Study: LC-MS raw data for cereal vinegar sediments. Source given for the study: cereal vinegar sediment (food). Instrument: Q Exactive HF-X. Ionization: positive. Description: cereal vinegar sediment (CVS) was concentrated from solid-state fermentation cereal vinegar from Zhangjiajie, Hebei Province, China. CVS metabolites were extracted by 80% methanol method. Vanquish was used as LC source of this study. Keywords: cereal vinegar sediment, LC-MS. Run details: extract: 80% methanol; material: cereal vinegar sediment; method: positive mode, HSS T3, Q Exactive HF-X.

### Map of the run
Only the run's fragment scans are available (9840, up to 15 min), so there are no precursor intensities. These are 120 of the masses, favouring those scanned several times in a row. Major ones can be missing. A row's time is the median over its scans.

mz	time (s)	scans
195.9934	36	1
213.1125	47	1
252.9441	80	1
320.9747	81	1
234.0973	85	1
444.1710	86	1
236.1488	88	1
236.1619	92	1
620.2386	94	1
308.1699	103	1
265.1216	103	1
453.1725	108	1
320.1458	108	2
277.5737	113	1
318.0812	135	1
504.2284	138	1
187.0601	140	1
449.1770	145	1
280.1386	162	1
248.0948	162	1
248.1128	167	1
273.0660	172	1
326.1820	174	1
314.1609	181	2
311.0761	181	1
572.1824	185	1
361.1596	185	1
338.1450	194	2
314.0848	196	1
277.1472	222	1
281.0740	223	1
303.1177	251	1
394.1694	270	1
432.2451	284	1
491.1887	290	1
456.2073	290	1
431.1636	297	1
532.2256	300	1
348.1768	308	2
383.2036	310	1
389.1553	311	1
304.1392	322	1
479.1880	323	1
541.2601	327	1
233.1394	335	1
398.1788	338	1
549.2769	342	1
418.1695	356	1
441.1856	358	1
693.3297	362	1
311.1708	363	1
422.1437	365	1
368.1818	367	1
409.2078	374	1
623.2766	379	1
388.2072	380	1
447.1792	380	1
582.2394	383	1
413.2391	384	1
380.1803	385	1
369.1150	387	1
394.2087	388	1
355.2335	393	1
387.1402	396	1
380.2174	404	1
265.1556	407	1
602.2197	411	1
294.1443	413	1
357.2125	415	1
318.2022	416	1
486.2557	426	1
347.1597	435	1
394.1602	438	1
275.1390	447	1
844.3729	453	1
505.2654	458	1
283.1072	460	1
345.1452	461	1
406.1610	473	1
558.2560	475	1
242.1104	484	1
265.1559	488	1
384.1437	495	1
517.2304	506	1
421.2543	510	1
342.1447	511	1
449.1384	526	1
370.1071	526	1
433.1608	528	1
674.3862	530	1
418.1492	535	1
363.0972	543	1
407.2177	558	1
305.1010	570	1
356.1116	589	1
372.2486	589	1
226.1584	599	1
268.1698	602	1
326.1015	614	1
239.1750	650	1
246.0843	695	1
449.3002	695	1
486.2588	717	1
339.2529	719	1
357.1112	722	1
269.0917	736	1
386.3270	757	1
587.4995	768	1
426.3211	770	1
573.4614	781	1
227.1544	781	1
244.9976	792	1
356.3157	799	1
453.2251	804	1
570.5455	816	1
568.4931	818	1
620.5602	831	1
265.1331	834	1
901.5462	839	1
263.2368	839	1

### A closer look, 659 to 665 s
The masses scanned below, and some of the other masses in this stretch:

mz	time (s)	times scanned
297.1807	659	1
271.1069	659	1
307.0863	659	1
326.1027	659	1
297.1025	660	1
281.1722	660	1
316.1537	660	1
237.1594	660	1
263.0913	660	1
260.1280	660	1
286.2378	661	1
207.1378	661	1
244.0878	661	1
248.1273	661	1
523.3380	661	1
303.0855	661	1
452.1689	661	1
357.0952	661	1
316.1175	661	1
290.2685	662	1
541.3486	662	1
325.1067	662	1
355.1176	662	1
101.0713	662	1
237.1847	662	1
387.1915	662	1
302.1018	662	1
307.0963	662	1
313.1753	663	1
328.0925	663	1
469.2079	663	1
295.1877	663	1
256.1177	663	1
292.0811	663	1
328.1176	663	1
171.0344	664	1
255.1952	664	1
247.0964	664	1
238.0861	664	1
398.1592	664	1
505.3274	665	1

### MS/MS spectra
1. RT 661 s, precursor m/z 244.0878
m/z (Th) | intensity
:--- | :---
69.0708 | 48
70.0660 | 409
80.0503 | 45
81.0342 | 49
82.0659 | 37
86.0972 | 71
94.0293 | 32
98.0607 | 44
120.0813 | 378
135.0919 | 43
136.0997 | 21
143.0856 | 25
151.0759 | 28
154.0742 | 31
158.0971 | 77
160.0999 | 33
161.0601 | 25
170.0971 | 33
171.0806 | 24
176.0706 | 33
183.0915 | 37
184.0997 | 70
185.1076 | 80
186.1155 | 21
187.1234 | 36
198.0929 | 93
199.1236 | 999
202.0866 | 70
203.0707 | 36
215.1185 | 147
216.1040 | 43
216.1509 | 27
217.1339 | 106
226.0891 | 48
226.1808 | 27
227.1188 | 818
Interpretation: By mass alone: 158.0971 C11H12N+. No confident formula. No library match.

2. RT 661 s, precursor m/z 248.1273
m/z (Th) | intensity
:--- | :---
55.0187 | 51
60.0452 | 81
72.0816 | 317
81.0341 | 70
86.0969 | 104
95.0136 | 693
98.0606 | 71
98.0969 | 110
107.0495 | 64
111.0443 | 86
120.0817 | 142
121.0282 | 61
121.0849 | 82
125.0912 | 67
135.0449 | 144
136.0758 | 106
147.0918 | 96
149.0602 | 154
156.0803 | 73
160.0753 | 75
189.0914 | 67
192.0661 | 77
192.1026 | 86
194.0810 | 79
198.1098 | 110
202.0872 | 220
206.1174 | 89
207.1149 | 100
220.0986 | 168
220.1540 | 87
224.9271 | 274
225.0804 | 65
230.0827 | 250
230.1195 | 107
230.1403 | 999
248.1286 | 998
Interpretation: Losses from the precursor: C2H6O to 202.0872. By mass alone: 120.0817 C8H10N+, 111.0443 C6H7O2+, 107.0495 C7H7O+, 98.0969 C6H12N+, 98.0606 C5H8NO+, 95.0136 C5H3O2+, 86.0969 C5H12N+, 81.0341 C5H5O+, 72.0816 C4H10N+. No confident formula. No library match.

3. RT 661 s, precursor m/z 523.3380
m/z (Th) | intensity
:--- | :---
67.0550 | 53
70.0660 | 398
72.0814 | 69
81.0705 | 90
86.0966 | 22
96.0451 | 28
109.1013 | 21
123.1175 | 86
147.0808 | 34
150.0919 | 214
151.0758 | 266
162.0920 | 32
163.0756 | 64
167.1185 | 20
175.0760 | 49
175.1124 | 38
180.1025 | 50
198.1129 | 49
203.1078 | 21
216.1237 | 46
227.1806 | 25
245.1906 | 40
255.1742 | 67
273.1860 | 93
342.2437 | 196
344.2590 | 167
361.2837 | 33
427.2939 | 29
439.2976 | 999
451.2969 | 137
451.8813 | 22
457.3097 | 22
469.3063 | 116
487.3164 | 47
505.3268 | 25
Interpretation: Tentative composition C28H47N2O7+. Confidence 0.88.
Fragment ions:
- 67.0550: C5H7+
- 70.0660: C4H8N+
- 72.0814: C4H10N+
- 81.0705: C6H9+
- 123.1175: C9H15+
- 150.0919: C9H12NO+
- 151.0758: C9H11O2+
- 163.0756: C10H11O2+
- 175.0760: C11H11O2+
- 180.1025: C10H14NO2+
- 198.1129: C10H16NO3+
- 216.1237: C10H18NO4+
- 273.1860: C18H25O2+
- 342.2437: C22H32NO2+
- 344.2590: C22H34NO2+
- 439.2976: C27H39N2O3+
- 451.2969: C28H39N2O3+
- 469.3063: C25H43NO7+•

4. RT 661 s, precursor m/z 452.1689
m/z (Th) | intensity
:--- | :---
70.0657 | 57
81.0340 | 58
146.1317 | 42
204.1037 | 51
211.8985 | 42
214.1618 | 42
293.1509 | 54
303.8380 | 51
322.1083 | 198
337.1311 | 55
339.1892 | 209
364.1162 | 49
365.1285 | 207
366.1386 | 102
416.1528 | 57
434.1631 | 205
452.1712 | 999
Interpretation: Tentative composition C25H26NO7+. A better scan would help confirm this. Confidence 0.70.
Fragment ions:
- 70.0657: C4H8N+
- 81.0340: C5H5O+
- 204.1037: C12H14NO2+
- 322.1083: C19H16NO4+
- 365.1285: C21H19NO5+•
- 434.1631: C25H24NO6+ (loss of H2O)
- 452.1712: precursor

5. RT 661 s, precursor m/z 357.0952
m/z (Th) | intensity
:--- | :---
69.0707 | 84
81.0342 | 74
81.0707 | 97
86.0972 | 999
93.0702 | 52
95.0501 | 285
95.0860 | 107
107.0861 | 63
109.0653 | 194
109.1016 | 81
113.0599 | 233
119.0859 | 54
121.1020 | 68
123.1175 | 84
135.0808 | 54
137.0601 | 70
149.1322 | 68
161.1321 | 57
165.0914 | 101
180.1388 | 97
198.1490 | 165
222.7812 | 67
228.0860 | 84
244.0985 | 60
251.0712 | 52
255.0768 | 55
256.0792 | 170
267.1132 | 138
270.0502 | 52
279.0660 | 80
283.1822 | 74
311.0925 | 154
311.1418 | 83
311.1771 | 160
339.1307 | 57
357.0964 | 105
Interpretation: By mass alone: 135.0808 C9H11O+, 123.1175 C9H15+, 121.1020 C9H13+, 119.0859 C9H11+, 113.0599 C6H9O2+, 109.1016 C8H13+, 109.0653 C7H9O+, 107.0861 C8H11+, 95.0860 C7H11+, 95.0501 C6H7O+, 93.0702 C7H9+, 86.0972 C5H12N+, 81.0707 C6H9+, 81.0342 C5H5O+, 69.0707 C5H9+. Possible markers: 86.0972 (leucine or isoleucine immonium). No confident formula. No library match.

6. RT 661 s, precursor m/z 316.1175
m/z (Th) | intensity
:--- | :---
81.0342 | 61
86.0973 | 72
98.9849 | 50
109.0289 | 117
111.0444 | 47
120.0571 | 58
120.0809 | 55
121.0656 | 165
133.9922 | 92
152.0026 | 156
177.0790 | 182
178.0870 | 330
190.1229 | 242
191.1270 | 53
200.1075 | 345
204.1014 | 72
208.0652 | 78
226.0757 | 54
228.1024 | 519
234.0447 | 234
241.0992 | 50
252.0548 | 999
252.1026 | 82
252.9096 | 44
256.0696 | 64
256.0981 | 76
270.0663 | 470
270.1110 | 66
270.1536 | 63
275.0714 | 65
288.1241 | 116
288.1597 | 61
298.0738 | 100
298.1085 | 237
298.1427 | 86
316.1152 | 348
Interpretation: Reads as calcium adduct ion (CaC11H22N3O5+). Confidence 0.54.

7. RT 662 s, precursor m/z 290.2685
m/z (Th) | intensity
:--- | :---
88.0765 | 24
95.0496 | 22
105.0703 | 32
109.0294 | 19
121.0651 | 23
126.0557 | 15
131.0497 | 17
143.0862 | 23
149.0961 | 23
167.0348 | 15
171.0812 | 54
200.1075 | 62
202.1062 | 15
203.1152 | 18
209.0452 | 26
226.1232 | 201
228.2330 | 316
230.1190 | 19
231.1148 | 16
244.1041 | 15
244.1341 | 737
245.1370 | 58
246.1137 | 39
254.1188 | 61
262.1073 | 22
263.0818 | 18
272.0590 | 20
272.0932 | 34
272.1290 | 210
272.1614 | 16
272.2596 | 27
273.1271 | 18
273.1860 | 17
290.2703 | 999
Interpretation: Tentative composition C16H36NO3+. The call may need more than this one scan.

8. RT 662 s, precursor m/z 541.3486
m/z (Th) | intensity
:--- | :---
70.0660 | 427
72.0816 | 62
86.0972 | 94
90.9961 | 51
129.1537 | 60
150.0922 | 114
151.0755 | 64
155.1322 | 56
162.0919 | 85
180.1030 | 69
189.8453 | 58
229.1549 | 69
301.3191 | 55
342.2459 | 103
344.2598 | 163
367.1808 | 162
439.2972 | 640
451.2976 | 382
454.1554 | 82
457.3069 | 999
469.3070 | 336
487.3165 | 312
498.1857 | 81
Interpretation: Tentative composition C28H49N2O8+. Confidence 0.59.
Fragment ions:
- 70.0660: C4H8N+
- 72.0816: C4H10N+
- 86.0972: C5H12N+
- 150.0922: C9H12NO+
- 151.0755: C9H11O2+
- 162.0919: C10H12NO+
- 180.1030: C10H14NO2+
- 229.1549: C11H21N2O3+
- 344.2598: C22H34NO2+
- 439.2972: C27H39N2O3+
- 451.2976: C28H39N2O3+
- 457.3069: C27H41N2O4+
- 469.3070: C28H41N2O4+
- 487.3165: C25H45NO8+•

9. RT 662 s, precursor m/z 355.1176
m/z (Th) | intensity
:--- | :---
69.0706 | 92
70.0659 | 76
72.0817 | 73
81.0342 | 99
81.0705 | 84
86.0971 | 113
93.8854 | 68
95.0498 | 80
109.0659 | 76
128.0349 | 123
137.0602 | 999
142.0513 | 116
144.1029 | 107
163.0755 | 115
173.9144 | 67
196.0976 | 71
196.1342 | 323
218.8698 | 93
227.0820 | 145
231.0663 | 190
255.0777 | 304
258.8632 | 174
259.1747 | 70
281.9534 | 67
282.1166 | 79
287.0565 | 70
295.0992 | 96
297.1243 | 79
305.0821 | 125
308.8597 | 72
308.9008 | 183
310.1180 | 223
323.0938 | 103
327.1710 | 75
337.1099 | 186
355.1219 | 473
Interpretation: Losses from the precursor: CH4O to 323.0938. By mass alone: 144.1029 C7H14NO2+, 128.0349 C5H6NO3+, 95.0498 C6H7O+, 86.0971 C5H12N+, 81.0705 C6H9+, 81.0342 C5H5O+, 70.0659 C4H8N+, 69.0706 C5H9+. No confident formula. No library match.

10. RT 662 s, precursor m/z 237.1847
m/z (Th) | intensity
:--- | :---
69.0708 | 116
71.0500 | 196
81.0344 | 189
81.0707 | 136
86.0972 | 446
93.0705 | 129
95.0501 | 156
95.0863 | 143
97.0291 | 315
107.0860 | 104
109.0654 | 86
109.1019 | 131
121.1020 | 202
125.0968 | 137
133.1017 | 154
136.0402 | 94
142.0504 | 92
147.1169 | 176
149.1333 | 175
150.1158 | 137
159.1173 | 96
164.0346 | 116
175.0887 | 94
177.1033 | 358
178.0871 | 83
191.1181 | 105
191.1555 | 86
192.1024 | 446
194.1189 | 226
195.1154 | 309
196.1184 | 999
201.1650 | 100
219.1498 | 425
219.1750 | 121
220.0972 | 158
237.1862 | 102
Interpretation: Losses from the precursor: H2O to 219.1750, 2 H2O to 201.1650. By mass alone: 149.1333 C11H17+, 133.1017 C10H13+, 125.0968 C8H13O+, 121.1020 C9H13+, 109.1019 C8H13+, 109.0654 C7H9O+, 107.0860 C8H11+, 97.0291 C5H5O2+, 95.0863 C7H11+, 95.0501 C6H7O+, 93.0705 C7H9+, 86.0972 C5H12N+, 81.0707 C6H9+, 81.0344 C5H5O+, 71.0500 C4H7O+. Possible markers: 86.0972 (leucine or isoleucine immonium). No confident formula. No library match.

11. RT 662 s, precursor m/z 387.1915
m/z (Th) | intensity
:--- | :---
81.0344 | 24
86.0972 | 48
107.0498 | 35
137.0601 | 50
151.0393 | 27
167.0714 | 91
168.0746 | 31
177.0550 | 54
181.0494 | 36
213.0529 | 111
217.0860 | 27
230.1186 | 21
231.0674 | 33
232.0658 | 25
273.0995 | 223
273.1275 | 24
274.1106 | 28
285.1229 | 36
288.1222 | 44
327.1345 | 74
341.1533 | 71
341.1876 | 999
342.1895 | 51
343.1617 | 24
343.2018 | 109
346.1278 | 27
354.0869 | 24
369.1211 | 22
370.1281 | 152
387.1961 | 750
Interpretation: Losses from the precursor: CH2O2 to 341.1876. By mass alone: 167.0714 C9H11O3+. No confident formula. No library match.

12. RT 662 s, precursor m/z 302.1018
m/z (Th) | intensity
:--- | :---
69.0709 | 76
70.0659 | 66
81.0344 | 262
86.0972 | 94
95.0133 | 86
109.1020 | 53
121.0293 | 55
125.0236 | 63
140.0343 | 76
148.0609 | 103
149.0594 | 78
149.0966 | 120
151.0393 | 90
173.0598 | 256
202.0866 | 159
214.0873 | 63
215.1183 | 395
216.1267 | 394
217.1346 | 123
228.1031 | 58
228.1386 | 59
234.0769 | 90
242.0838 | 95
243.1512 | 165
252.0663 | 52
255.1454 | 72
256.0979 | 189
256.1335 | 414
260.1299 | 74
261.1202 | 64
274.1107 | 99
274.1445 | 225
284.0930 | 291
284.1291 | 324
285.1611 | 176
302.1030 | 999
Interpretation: Tentative composition C16H16NO5+. Another ion of the same compound would help confirm this.

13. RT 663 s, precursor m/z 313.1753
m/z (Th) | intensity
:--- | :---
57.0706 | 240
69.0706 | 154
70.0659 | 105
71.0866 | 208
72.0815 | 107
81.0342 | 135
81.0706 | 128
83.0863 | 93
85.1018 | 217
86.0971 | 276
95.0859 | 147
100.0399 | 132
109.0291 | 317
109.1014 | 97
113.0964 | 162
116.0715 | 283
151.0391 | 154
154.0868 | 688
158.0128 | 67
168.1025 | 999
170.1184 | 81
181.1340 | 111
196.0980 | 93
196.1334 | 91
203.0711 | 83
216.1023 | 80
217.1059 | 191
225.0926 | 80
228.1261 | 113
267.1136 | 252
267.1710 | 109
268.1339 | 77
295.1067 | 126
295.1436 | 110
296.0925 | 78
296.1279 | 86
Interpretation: Best formula C15H24N2O5 as [M+H]+; not identified further.
Fragment ions:
- 57.0706: C4H9+
- 69.0706: C5H9+
- 70.0659: C4H8N+
- 71.0866: C5H11+
- 72.0815: C4H10N+
- 81.0342: C5H5O+
- 81.0706: C6H9+
- 83.0863: C6H11+
- 85.1018: C6H13+
- 86.0971: C5H12N+
- 95.0859: C7H11+
- 100.0399: C4H6NO2+
- 109.0291: C6H5O2+
- 109.1014: C8H13+
- 113.0964: C7H13O+
- 116.0715: C5H10NO2+
- 151.0391: C8H7O3+
- 154.0868: C8H12NO2+
- 168.1025: C9H14NO2+
- 170.1184: C9H16NO2+
- 181.1340: C10H17N2O+
- 196.0980: C10H14NO3+
- 196.1334: C11H18NO2+
- 203.0711: C12H11O3+
- 216.1023: C13H14NO2+
- 228.1261: C14H16N2O+•
- 267.1710: C14H23N2O3+ (loss of CH2O2)
- 295.1436: C15H21NO5+•

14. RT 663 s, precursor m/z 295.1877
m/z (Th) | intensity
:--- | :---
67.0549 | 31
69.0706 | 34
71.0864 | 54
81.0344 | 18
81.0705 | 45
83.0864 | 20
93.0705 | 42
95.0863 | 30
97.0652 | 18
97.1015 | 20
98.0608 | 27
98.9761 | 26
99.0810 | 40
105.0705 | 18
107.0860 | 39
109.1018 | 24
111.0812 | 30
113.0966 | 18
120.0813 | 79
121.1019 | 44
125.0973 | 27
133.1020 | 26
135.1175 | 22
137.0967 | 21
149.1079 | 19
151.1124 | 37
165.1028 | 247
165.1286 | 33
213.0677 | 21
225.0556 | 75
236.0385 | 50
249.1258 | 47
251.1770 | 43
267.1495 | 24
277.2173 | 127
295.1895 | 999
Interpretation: By mass alone: 113.0966 C7H13O+, 111.0812 C7H11O+, 109.1018 C8H13+, 99.0810 C6H11O+, 97.1015 C7H13+, 97.0652 C6H9O+, 95.0863 C7H11+, 93.0705 C7H9+, 83.0864 C6H11+, 81.0705 C6H9+, 81.0344 C5H5O+, 71.0864 C5H11+, 69.0706 C5H9+, 67.0549 C5H7+. No confident formula. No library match.

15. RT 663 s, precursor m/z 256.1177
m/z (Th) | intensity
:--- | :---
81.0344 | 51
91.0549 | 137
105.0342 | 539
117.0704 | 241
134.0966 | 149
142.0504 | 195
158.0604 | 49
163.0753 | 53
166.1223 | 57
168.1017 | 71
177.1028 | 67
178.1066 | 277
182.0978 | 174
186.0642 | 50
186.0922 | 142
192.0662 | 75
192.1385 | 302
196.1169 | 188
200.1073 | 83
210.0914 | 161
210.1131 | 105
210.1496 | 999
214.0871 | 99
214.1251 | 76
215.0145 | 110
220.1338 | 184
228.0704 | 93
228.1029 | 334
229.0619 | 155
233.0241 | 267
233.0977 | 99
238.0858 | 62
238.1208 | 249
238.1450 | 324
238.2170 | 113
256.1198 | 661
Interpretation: Composition C12H18NO5+; not identified further. Another ion of the same compound would help confirm this.

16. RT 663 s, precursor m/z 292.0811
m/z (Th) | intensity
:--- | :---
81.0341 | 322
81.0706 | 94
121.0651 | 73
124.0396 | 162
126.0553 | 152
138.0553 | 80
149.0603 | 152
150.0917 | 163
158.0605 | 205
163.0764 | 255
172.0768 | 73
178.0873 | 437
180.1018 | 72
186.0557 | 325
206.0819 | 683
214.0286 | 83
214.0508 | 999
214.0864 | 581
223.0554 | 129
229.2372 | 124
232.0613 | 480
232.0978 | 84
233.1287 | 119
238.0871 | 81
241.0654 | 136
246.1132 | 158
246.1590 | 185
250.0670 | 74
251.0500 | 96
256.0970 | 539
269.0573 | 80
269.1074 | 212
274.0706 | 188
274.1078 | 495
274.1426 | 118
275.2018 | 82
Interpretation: Ion C14H14NO6+, likely [M+H]+ of C14H13NO6; structure open. Confidence 0.78.
Fragment ions:
- 81.0341: C5H5O+
- 81.0706: C6H9+
- 121.0651: C8H9O+
- 124.0396: C6H6NO2+
- 126.0553: C6H8NO2+
- 138.0553: C7H8NO2+
- 149.0603: C9H9O2+
- 158.0605: C10H8NO+
- 163.0764: C10H11O2+
- 172.0768: C11H10NO+
- 178.0873: C10H12NO2+
- 186.0557: C11H8NO2+
- 206.0819: C11H12NO3+ (loss of C3H2O3)
- 214.0508: C12H8NO3+ (loss of C2H6O3)
- 214.0864: C13H12NO2+ (loss of CH2O4)
- 232.0613: C12H10NO4+ (loss of C2H4O2)

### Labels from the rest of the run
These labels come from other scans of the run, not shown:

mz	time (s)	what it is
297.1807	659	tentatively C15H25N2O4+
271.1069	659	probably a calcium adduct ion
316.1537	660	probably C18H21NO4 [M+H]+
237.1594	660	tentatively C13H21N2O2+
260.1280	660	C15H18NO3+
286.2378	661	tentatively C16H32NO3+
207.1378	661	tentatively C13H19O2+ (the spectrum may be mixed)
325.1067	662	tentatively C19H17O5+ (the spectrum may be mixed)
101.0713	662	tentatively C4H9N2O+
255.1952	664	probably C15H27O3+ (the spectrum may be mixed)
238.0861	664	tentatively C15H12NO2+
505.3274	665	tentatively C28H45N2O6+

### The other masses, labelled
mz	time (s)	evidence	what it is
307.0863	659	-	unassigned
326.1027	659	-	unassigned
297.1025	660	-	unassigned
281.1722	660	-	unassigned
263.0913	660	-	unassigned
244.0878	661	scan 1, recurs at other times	unassigned (perhaps background, or a peak's tail)
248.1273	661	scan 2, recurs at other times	unassigned (perhaps background, or a peak's tail)
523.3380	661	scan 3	tentatively C28H47N2O7+
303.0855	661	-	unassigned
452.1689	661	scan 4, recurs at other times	tentatively C25H26NO7+ (perhaps background, or a peak's tail)
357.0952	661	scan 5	unassigned
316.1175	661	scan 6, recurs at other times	probably a calcium adduct ion (perhaps background, or a peak's tail)
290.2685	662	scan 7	tentatively C16H36NO3+
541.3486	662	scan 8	tentatively C28H49N2O8+
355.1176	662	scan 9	unassigned
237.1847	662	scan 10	unassigned
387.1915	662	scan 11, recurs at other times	unassigned (perhaps background, or a peak's tail)
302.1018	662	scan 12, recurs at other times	tentatively C16H16NO5+ (perhaps background, or a peak's tail)
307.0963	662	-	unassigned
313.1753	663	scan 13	probably C15H24N2O5 [M+H]+
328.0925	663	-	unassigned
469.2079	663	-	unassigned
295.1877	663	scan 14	unassigned
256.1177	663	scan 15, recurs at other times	probably C12H18NO5+ (perhaps background, or a peak's tail)
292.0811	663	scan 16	probably C14H13NO6 [M+H]+
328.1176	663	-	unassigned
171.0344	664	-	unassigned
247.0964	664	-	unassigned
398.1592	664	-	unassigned